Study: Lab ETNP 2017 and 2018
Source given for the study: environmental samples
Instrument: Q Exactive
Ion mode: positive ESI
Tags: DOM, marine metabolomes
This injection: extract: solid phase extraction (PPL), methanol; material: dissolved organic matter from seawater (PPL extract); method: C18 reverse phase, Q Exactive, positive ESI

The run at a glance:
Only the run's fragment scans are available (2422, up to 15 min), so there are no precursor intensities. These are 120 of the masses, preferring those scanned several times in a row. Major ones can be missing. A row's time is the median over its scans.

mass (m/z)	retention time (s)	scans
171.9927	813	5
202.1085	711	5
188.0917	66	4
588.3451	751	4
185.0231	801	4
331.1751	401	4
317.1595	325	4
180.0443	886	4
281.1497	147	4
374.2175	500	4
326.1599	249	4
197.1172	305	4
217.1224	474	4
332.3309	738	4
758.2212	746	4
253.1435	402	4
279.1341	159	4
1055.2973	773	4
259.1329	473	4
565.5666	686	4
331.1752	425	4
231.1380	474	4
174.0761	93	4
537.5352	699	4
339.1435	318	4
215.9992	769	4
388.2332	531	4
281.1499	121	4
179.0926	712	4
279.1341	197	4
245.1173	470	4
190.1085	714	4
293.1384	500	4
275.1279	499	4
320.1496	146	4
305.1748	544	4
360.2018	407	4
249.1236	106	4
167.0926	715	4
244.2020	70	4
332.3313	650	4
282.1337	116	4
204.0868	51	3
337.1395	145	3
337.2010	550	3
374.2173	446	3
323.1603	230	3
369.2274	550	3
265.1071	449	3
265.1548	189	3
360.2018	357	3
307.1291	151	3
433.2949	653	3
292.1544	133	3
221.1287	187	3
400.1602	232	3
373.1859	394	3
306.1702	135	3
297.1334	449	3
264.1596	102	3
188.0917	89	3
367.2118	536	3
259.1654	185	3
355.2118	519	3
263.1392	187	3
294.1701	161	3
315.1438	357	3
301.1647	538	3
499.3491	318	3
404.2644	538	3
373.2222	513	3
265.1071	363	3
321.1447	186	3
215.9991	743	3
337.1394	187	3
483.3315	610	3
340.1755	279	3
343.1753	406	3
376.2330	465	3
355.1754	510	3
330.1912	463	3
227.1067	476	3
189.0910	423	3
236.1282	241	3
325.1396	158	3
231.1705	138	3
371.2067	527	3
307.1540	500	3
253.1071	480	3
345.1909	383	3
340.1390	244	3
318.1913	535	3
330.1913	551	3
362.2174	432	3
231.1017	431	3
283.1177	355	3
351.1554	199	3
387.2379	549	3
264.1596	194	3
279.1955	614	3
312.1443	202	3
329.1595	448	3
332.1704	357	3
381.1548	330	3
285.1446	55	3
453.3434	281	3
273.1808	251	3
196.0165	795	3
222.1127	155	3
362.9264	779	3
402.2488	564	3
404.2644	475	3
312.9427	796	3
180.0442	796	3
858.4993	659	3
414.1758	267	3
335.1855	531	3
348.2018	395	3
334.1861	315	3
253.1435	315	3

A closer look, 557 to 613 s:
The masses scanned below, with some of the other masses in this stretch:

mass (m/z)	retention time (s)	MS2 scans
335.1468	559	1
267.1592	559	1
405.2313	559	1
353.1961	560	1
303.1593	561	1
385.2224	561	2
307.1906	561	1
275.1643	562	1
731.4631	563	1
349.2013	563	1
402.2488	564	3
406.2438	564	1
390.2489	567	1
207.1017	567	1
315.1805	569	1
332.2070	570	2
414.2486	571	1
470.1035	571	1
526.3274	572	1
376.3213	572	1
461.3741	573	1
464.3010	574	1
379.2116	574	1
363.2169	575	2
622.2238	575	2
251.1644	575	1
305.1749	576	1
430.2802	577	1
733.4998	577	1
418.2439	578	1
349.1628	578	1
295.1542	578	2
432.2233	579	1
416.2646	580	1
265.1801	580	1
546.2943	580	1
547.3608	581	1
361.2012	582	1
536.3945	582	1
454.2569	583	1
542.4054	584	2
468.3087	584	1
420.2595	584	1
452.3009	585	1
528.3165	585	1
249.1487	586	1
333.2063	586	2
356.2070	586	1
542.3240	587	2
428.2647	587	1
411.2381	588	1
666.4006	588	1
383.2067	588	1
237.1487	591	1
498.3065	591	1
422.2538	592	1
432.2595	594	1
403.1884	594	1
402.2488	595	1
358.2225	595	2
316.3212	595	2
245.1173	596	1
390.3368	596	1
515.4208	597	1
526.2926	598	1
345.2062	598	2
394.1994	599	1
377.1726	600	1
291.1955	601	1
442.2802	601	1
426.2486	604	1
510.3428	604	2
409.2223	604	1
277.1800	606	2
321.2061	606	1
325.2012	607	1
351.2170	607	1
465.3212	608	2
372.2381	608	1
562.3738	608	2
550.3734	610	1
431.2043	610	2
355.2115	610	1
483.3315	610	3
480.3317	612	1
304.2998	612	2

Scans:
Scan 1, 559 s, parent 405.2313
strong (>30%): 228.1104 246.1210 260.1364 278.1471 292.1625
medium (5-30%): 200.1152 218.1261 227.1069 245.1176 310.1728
Tentative composition C19H34NO8+. The selected precursor is its M+1 isotope peak.

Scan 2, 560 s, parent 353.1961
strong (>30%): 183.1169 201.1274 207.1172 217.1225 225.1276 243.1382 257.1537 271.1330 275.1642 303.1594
Composition C19H29O6+; not identified further. Estimated probability 1.00.
Assigned peaks: 183.1169: C14H15+ | 201.1274: C14H17O+ | 207.1172: C16H15+ | 217.1225: C14H17O2+ | 225.1276: C16H17O+ | 243.1382: C16H19O2+ | 257.1537: C17H21O2+ | 271.1330: C17H19O3+ | 275.1642: C17H23O3+ loss of C2H6O3 | 303.1594: C18H23O4+

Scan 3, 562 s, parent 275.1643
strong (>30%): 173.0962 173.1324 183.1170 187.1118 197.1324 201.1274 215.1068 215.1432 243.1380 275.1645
Composition C17H23O3+; not identified further. Estimated probability 1.00.
Assigned peaks: 173.0962: C12H13O+ | 173.1324: C13H17+ | 183.1170: C14H15+ loss of C3H8O3 | 187.1118: C13H15O+ loss of C4H8O2 | 197.1324: C15H17+ loss of C2H6O3 | 201.1274: C14H17O+ loss of C3H6O2 | 215.1068: C14H15O2+ loss of C3H8O | 215.1432: C15H19O+ loss of C2H4O2 | 243.1380: C16H19O2+ loss of CH4O | 275.1645: precursor

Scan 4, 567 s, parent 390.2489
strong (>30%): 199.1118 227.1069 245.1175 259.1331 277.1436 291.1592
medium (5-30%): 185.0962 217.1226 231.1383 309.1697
C19H36NO7+; most likely C19H32O7 as [M+NH4]+. No structure assigned. Estimated probability 0.97.
Assigned peaks: 185.0962: C13H13O+ | 199.1118: C14H15O+ | 259.1331: C16H19O3+ | 277.1436: C16H21O4+ | 291.1592: C17H23O4+ | 309.1697: C17H25O5+

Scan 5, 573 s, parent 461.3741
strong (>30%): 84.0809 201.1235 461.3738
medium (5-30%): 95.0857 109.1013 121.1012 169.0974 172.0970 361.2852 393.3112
C28H49N2O3+; most likely C28H48N2O3 as [M+H]+. No structure assigned. Estimated probability 0.96.
Assigned peaks: 84.0809: C5H10N+ | 95.0857: C7H11+ | 109.1013: C8H13+ | 121.1012: C9H13+ | 169.0974: C8H13N2O2+ | 172.0970: C8H14NO3+ | 201.1235: C9H17N2O3+ | 361.2852: C22H37N2O2+ | 393.3112: C23H41N2O3+ loss of C5H8 | 461.3738: precursor

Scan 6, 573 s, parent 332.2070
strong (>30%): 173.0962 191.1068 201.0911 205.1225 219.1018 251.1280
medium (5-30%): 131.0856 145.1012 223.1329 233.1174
Composition C16H30NO6+; not identified further. Estimated probability 0.99.
Assigned peaks: 131.0856: C10H11+ | 145.1012: C11H13+ | 173.0962: C12H13O+ | 201.0911: C13H13O2+ | 205.1225: C13H17O2+ | 219.1018: C13H15O3+ | 223.1329: C13H19O3+ | 233.1174: C14H17O3+ | 251.1280: C14H19O4+

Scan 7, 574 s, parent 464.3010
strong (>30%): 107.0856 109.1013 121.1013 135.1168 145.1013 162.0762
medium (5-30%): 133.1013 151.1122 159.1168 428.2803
Composition C26H42NO6+; not identified further. Estimated probability 1.00.
Assigned peaks: 107.0856: C8H11+ | 109.1013: C8H13+ | 121.1013: C9H13+ | 133.1013: C10H13+ | 135.1168: C10H15+ | 145.1013: C11H13+ | 151.1122: C10H15O+ | 159.1168: C12H15+ | 162.0762: C6H12NO4+ | 428.2803: C26H38NO4+ loss of 2 H2O

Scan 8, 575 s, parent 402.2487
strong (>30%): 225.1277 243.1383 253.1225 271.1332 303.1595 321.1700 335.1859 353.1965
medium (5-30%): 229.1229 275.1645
Composition C20H36NO7+; not identified further. Estimated probability 0.97.
Assigned peaks: 271.1332: C17H19O3+ | 275.1645: C17H23O3+ | 303.1595: C18H23O4+ | 321.1700: C18H25O5+ | 335.1859: C19H27O5+ | 353.1965: C19H29O6+

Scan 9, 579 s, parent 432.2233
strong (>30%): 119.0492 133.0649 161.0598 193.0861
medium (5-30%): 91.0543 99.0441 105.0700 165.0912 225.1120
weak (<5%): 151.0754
Tentative composition C21H30N5O5+. This spectrum alone may not be enough to confirm it. Estimated probability 0.73.
Assigned peaks: 91.0543: C7H7+ | 99.0441: C5H7O2+ | 105.0700: C8H9+ | 119.0492: C8H7O+ | 133.0649: C9H9O+ | 151.0754: C9H11O2+ | 161.0598: C10H9O2+ | 165.0912: C10H13O2+ | 193.0861: C11H13O3+ | 225.1120: C12H17O4+

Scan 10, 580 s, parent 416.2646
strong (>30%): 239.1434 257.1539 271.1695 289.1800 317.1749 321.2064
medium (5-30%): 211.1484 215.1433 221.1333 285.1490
C21H38NO7+; most likely C21H34O7 as [M+NH4]+. No structure assigned. Estimated probability 0.88.
Assigned peaks: 211.1484: C16H19+ | 215.1433: C15H19O+ | 221.1333: C17H17+ | 271.1695: C18H23O2+ | 285.1490: C18H21O3+ | 289.1800: C18H25O3+ | 317.1749: C19H25O4+ | 321.2064: C19H29O4+

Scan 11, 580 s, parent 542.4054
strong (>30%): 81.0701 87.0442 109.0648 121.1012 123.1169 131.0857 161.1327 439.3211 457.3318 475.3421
C30H56NO7+; most likely C30H52O7 as [M+NH4]+. No structure assigned. Estimated probability 0.97.
Assigned peaks: 81.0701: C6H9+ | 87.0442: C4H7O2+ | 109.0648: C7H9O+ | 121.1012: C9H13+ | 123.1169: C9H15+ | 131.0857: C10H11+ | 161.1327: C12H17+ | 439.3211: C29H43O3+ | 457.3318: C29H45O4+ | 475.3421: C29H47O5+
Candidates for C30H52O7 [M+NH4]+, with the chance of each: Cubensic acid, CCC(C)CC(C=C(C)C(O)C(C)C=CC(O)C(C)C=CC(O)C(C)C=C(C)C(O)C(C)C(=O)O)CO (0.13) | something else (0.87)

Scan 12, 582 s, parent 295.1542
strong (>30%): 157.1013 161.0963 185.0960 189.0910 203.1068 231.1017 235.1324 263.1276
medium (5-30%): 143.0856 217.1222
C16H23O5+; most likely C16H22O5 as [M+H]+. No structure assigned. Estimated probability 0.90.
Assigned peaks: 143.0856: C11H11+ | 157.1013: C12H13+ | 161.0963: C11H13O+ | 185.0960: C13H13O+ | 189.0910: C12H13O2+ | 203.1068: C13H15O2+ loss of C3H8O3 | 217.1222: C14H17O2+ loss of C2H6O3 | 231.1017: C14H15O3+ | 235.1324: C14H19O3+ loss of C2H4O2 | 263.1276: C15H19O4+ loss of CH4O

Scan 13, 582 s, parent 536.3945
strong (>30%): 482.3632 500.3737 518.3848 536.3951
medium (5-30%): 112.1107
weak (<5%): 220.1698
Composition C31H54NO6+; not identified further. Estimated probability 0.99.
Assigned peaks: 220.1698: C14H22NO+ | 482.3632: C31H48NO3+ loss of 3 H2O | 500.3737: C31H50NO4+ loss of 2 H2O | 518.3848: C31H52NO5+ loss of H2O | 536.3951: precursor

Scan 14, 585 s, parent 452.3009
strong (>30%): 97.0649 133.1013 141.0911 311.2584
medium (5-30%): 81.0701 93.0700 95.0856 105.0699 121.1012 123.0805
Tentative composition C25H42NO6+. Estimated probability 0.84.
Assigned peaks: 81.0701: C6H9+ | 93.0700: C7H9+ | 95.0856: C7H11+ | 97.0649: C6H9O+ | 105.0699: C8H9+ | 121.1012: C9H13+ | 123.0805: C8H11O+ | 133.1013: C10H13+ | 141.0911: C8H13O2+ | 311.2584: C19H35O3+

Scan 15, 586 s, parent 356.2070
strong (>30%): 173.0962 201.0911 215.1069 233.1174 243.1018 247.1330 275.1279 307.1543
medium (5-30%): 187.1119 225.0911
C18H30NO6+; most likely C18H26O6 as [M+NH4]+. No structure assigned. Estimated probability 0.99.
Assigned peaks: 173.0962: C12H13O+ | 187.1119: C13H15O+ | 225.0911: C15H13O2+ | 243.1018: C15H15O3+ | 247.1330: C15H19O3+ | 275.1279: C16H19O4+ | 307.1543: C17H23O5+

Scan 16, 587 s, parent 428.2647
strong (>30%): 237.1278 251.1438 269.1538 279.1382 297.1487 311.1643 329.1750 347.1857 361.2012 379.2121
C22H38NO7+; most likely C22H34O7 as [M+NH4]+. No structure assigned. Estimated probability 0.99.
Assigned peaks: 297.1487: C19H21O3+ | 311.1643: C20H23O3+ | 329.1750: C20H25O4+ | 347.1857: C20H27O5+ | 361.2012: C21H29O5+ | 379.2121: C21H31O6+

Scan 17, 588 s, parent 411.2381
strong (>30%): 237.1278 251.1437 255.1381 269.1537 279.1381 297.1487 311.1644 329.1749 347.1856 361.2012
Appears at about the same time as scan 16, and the two masses fit one molecule, C22H34O7, as [M+NH4]+ there and [M+H]+ here. The ion is then C22H35O7+.
Assigned peaks: 279.1381: C19H19O2+ | 297.1487: C19H21O3+ | 311.1644: C20H23O3+ | 329.1749: C20H25O4+ | 347.1856: C20H27O5+ | 361.2012: C21H29O5+

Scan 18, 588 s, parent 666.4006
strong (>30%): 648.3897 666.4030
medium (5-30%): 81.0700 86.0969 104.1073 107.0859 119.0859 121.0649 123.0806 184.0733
The ion is best explained as C39H56NO8+.
Assigned peaks: 81.0700: C6H9+ | 86.0969: C5H12N+ | 104.1073: C5H14NO+ | 107.0859: C8H11+ | 119.0859: C9H11+ | 121.0649: C8H9O+ | 123.0806: C8H11O+ | 648.3897: C39H54NO7+ loss of H2O | 666.4030: precursor

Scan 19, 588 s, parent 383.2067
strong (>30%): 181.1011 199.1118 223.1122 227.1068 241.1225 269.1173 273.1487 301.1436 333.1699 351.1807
Tentative composition C20H31O7+. Estimated probability 0.63.
Assigned peaks: 181.1011: C14H13+ | 199.1118: C14H15O+ | 269.1173: C17H17O3+ | 273.1487: C17H21O3+ | 301.1436: C18H21O4+ | 333.1699: C19H25O5+ | 351.1807: C19H27O6+ loss of CH4O

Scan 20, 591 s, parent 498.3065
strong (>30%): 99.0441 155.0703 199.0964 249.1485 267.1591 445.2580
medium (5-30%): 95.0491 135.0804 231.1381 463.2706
C26H44NO8+; most likely C26H40O8 as [M+NH4]+. No structure assigned. Estimated probability 0.92.
Assigned peaks: 95.0491: C6H7O+ | 99.0441: C5H7O2+ | 135.0804: C9H11O+ | 155.0703: C8H11O3+ | 199.0964: C10H15O4+ | 231.1381: C15H19O2+ | 249.1485: C15H21O3+ | 267.1591: C15H23O4+ | 445.2580: C26H37O6+ loss of 2 H2O + NH3 | 463.2706: C26H39O7+ loss of H2O + NH3

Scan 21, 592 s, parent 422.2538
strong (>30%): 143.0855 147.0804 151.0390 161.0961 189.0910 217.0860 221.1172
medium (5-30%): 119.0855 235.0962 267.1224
Composition C23H36NO6+; not identified further. Estimated probability 1.00.
Assigned peaks: 119.0855: C9H11+ | 143.0855: C11H11+ | 147.0804: C10H11O+ | 151.0390: C8H7O3+ | 161.0961: C11H13O+ | 189.0910: C12H13O2+ | 217.0860: C13H13O3+ | 221.1172: C13H17O3+ | 235.0962: C13H15O4+ | 267.1224: C14H19O5+

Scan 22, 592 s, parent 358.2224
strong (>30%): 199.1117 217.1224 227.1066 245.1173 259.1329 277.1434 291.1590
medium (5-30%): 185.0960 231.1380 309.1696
C18H32NO6+; most likely C18H28O6 as [M+NH4]+. No structure assigned. Estimated probability 0.98.
Assigned peaks: 185.0960: C13H13O+ | 227.1066: C15H15O2+ | 231.1380: C15H19O2+ | 245.1173: C15H17O3+ | 259.1329: C16H19O3+ | 277.1434: C16H21O4+ | 291.1590: C17H23O4+ | 309.1696: C17H25O5+

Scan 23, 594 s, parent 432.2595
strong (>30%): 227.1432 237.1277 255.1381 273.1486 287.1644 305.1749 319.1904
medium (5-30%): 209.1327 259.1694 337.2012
C21H38NO8+; most likely C21H34O8 as [M+NH4]+. No structure assigned. Estimated probability 0.84.
Assigned peaks: 209.1327: C16H17+ | 227.1432: C16H19O+ | 237.1277: C17H17O+ | 287.1644: C18H23O3+ | 305.1749: C18H25O4+ | 319.1904: C19H27O4+ | 337.2012: C19H29O5+

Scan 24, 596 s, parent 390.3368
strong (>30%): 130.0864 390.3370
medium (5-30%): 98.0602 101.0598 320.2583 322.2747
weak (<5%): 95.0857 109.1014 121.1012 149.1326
C25H44NO2+; most likely C25H43NO2 as [M+H]+. No structure assigned. Estimated probability 0.84.
Assigned peaks: 95.0857: C7H11+ | 98.0602: C5H8NO+ | 101.0598: C5H9O2+ | 109.1014: C8H13+ | 121.1012: C9H13+ | 130.0864: C6H12NO2+ | 149.1326: C11H17+ | 320.2583: C20H34NO2+ loss of C5H10 | 322.2747: C20H36NO2+ loss of C5H8 | 390.3370: precursor

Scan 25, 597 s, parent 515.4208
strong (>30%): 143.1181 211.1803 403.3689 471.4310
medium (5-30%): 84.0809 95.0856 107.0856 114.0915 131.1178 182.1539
C32H55N2O3+; most likely C32H54N2O3 as [M+H]+. No structure assigned. Estimated probability 0.83. Class: Prenol lipids.
Assigned peaks: 84.0809: C5H10N+ | 95.0856: C7H11+ | 107.0856: C8H11+ | 114.0915: C6H12NO+ | 131.1178: C6H15N2O+ | 143.1181: C7H15N2O+ | 182.1539: C11H20NO+ | 211.1803: C12H23N2O+ | 403.3689: C26H47N2O+ | 471.4310: C31H55N2O+ loss of CO2

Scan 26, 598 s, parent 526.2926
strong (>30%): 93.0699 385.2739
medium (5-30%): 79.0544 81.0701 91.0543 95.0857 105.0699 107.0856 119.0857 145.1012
Composition C27H45NO7P+; not identified further. Estimated probability 1.00.
Assigned peaks: 79.0544: C6H7+ | 81.0701: C6H9+ | 91.0543: C7H7+ | 93.0699: C7H9+ | 95.0857: C7H11+ | 105.0699: C8H9+ | 107.0856: C8H11+ | 119.0857: C9H11+ | 145.1012: C11H13+ | 385.2739: C25H37O3+

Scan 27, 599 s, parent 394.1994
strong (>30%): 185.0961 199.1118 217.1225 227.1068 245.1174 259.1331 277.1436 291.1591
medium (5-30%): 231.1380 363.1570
Reads as calcium adduct ion (CaC15H34N2O7+). Estimated probability 0.56.

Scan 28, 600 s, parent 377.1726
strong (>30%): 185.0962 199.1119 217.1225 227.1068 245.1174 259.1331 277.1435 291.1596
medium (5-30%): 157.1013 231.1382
Ranked ion formulas (unconfirmed): C17H30O7P+, score 0.32. By mass alone: 157.1013 C12H13+.

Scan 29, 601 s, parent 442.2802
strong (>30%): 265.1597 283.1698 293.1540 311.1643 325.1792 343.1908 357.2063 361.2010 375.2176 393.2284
C23H40NO7+; most likely C23H36O7 as [M+NH4]+. No structure assigned. Estimated probability 0.99.
Assigned peaks: 311.1643: C20H23O3+ | 325.1792: C21H25O3+ | 343.1908: C21H27O4+ | 357.2063: C22H29O4+ | 361.2010: C21H29O5+ | 375.2176: C22H31O5+ | 393.2284: C22H33O6+

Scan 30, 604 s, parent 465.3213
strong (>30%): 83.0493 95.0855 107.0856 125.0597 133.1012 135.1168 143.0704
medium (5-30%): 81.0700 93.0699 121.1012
Composition C27H45O6+; not identified further. Estimated probability 1.00.
Assigned peaks: 81.0700: C6H9+ | 83.0493: C5H7O+ | 93.0699: C7H9+ | 95.0855: C7H11+ | 107.0856: C8H11+ | 121.1012: C9H13+ | 125.0597: C7H9O2+ | 133.1012: C10H13+ | 135.1168: C10H15+ | 143.0704: C7H11O3+

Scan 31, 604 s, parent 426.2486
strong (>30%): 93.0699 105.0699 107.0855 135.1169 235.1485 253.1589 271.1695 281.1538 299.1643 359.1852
C22H36NO7+; most likely C22H32O7 as [M+NH4]+. No structure assigned. Estimated probability 1.00.
Assigned peaks: 93.0699: C7H9+ | 105.0699: C8H9+ | 107.0855: C8H11+ | 135.1169: C10H15+ | 281.1538: C19H21O2+ | 299.1643: C19H23O3+ | 359.1852: C21H27O5+

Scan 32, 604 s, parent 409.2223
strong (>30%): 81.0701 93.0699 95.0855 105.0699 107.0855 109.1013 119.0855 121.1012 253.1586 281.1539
Elutes with scan 31, and the two masses fit one molecule, C22H32O7, as [M+NH4]+ there and [M+H]+ here. The ion is then C22H33O7+.
Assigned peaks: 81.0701: C6H9+ | 93.0699: C7H9+ | 95.0855: C7H11+ | 105.0699: C8H9+ | 107.0855: C8H11+ | 109.1013: C8H13+ | 119.0855: C9H11+ | 121.1012: C9H13+ | 281.1539: C19H21O2+
Candidates for C22H32O7 [M+H]+, with the chance of each: CC(=O)OC1C(O)C2C(C)C3=CC(=O)OC3(O)CC2C2(C)CCCC(C)(CO)C12 (0.37) | something else (0.63)

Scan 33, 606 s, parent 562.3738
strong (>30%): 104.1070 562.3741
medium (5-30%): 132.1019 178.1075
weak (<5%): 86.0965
[M+H]+ of C32H51NO7; a weak lead is LDGCC 22:6, CCC=CCC=CCC=CCC=CCC=CCC=CCCC(=O)OCC(O)COC(OCC[N+](C)(C)C)C(=O)[O-] or something close to it. Estimated probability 0.66.
Assigned peaks: 86.0965: C5H12N+ | 104.1070: C5H14NO+ | 132.1019: C6H14NO2+ | 178.1075: C7H16NO4+ | 562.3741: precursor

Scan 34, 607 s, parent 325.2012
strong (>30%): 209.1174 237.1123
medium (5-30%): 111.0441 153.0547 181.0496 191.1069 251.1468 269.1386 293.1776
C18H29O5+; most likely C18H28O5 as [M+H]+. No structure assigned. Estimated probability 0.82.
Assigned peaks: 111.0441: C6H7O2+ | 153.0547: C8H9O3+ | 181.0496: C9H9O4+ | 191.1069: C12H15O2+ | 209.1174: C12H17O3+ | 237.1123: C13H17O4+ loss of C5H12O | 269.1386: C14H21O5+ loss of C4H8

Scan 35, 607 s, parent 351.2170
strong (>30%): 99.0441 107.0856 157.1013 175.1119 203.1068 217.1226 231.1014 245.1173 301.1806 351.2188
Composition C20H31O5+; not identified further. Estimated probability 1.00.
Assigned peaks: 99.0441: C5H7O2+ | 107.0856: C8H11+ | 157.1013: C12H13+ | 175.1119: C12H15O+ | 203.1068: C13H15O2+ | 217.1226: C14H17O2+ | 301.1806: C19H25O3+ | 351.2188: precursor

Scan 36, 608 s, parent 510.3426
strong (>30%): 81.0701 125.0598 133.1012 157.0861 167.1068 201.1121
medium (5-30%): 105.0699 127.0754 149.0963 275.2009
C28H48NO7+; most likely C28H44O7 as [M+NH4]+. No structure assigned. Estimated probability 0.97.
Assigned peaks: 81.0701: C6H9+ | 105.0699: C8H9+ | 125.0598: C7H9O2+ | 127.0754: C7H11O2+ | 133.1012: C10H13+ | 149.0963: C10H13O+ | 157.0861: C8H13O3+ | 167.1068: C10H15O2+ | 201.1121: C10H17O4+ | 275.2009: C18H27O2+

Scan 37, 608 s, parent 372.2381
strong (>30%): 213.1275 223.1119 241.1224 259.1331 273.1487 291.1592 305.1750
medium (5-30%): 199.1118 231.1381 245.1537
C19H34NO6+; most likely C19H30O6 as [M+NH4]+. No structure assigned. Estimated probability 0.97.
Assigned peaks: 199.1118: C14H15O+ | 241.1224: C16H17O2+ | 245.1537: C16H21O2+ | 259.1331: C16H19O3+ | 273.1487: C17H21O3+ | 291.1592: C17H23O4+ | 305.1750: C18H25O4+

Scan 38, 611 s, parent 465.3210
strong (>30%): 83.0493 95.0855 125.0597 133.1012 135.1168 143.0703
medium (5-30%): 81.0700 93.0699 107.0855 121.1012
Composition C27H45O6+; not identified further. Estimated probability 1.00.
Assigned peaks: 81.0700: C6H9+ | 83.0493: C5H7O+ | 93.0699: C7H9+ | 95.0855: C7H11+ | 107.0855: C8H11+ | 121.1012: C9H13+ | 125.0597: C7H9O2+ | 133.1012: C10H13+ | 135.1168: C10H15+ | 143.0703: C7H11O3+

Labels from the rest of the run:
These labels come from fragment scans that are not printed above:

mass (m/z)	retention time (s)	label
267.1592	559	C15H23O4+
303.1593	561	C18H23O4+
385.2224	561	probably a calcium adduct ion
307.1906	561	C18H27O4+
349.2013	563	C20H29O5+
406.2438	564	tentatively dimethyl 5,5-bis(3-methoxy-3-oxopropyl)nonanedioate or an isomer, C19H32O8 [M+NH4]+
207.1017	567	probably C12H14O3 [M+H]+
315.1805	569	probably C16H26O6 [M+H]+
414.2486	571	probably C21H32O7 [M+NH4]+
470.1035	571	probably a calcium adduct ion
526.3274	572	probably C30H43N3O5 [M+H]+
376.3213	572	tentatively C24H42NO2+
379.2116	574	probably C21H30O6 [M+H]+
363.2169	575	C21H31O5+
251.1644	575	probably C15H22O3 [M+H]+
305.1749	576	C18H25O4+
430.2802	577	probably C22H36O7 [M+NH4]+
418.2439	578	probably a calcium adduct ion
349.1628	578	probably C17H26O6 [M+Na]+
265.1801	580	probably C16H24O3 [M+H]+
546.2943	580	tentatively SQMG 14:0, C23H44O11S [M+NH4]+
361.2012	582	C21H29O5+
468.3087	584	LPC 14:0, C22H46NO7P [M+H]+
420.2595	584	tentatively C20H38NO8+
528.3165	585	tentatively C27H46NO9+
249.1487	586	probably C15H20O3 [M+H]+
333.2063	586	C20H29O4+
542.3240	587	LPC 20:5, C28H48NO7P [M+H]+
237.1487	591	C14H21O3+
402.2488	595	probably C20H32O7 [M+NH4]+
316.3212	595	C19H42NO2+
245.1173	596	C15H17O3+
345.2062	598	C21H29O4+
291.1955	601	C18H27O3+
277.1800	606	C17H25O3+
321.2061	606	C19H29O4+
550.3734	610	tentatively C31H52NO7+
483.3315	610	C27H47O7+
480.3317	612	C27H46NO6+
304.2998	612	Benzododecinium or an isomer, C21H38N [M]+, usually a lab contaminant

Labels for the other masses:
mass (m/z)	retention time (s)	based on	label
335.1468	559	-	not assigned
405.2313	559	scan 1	perhaps an isotope peak of C19H34NO8+
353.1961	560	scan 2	C19H29O6+
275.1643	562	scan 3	C17H23O3+
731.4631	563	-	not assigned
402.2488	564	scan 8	C20H36NO7+
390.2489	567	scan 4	probably C19H32O7 [M+NH4]+
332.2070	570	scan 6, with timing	probably [M+NH4]+ of the molecule that gives 315.1805 (C16H26O6)
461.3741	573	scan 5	probably C28H48N2O3 [M+H]+
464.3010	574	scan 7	C26H42NO6+
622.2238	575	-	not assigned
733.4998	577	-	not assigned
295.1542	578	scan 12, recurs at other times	probably C16H22O5 [M+H]+ (perhaps background, or a peak's tail)
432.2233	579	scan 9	tentatively C21H30N5O5+
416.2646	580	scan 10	probably C21H34O7 [M+NH4]+
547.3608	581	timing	probably [M+Na]+ of the molecule that gives 542.4054 (C30H52O7)
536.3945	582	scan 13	C31H54NO6+
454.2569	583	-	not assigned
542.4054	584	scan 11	probably C30H52O7 [M+NH4]+
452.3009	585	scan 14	tentatively C25H42NO6+
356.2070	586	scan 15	probably C18H26O6 [M+NH4]+
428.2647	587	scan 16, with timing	probably [M+NH4]+ of the molecule that gives 411.2381 (C22H34O7)
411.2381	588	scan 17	probably C22H34O7 [M+H]+
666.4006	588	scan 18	C39H56NO8+
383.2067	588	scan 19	tentatively C20H31O7+
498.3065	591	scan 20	probably C26H40O8 [M+NH4]+
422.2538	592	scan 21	C23H36NO6+
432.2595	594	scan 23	probably C21H34O8 [M+NH4]+
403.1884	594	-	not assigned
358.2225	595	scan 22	probably C18H28O6 [M+NH4]+
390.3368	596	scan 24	probably C25H43NO2 [M+H]+
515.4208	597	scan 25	probably C32H54N2O3 [M+H]+
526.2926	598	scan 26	C27H45NO7P+
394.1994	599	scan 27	probably a calcium adduct ion
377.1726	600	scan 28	not assigned
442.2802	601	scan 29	probably C23H36O7 [M+NH4]+
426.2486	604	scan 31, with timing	probably [M+NH4]+ of the molecule that gives 409.2223 (C22H32O7)
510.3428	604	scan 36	probably C28H44O7 [M+NH4]+
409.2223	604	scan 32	probably C22H32O7 [M+H]+
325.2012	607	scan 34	probably C18H28O5 [M+H]+
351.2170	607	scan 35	C20H31O5+
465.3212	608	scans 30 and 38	C27H45O6+
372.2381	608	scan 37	probably C19H30O6 [M+NH4]+
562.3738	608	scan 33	tentatively LDGCC 22:6 or an isomer, C32H51NO7 [M+H]+
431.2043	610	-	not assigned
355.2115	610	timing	probably [M+H]+ of the molecule that gives 372.2381 (C19H30O6)

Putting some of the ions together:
- At 569 s, 2 masses probably come from one molecule, C16H26O6: 315.1805 [M+H]+ and 332.2070 [M+NH4]+.
- At 584 s, 2 masses probably come from one molecule, C30H52O7: 542.4054 [M+NH4]+ and 547.3608 [M+Na]+.
- At 588 s, 2 masses probably come from one molecule, C22H34O7: 411.2381 [M+H]+ and 428.2647 [M+NH4]+.
- At 604 s, 2 masses probably come from one molecule, C22H32O7: 409.2223 [M+H]+ and 426.2486 [M+NH4]+.
- At 608 s, 2 masses probably come from one molecule, C19H30O6: 372.2381 [M+NH4]+ and 355.2115 [M+H]+.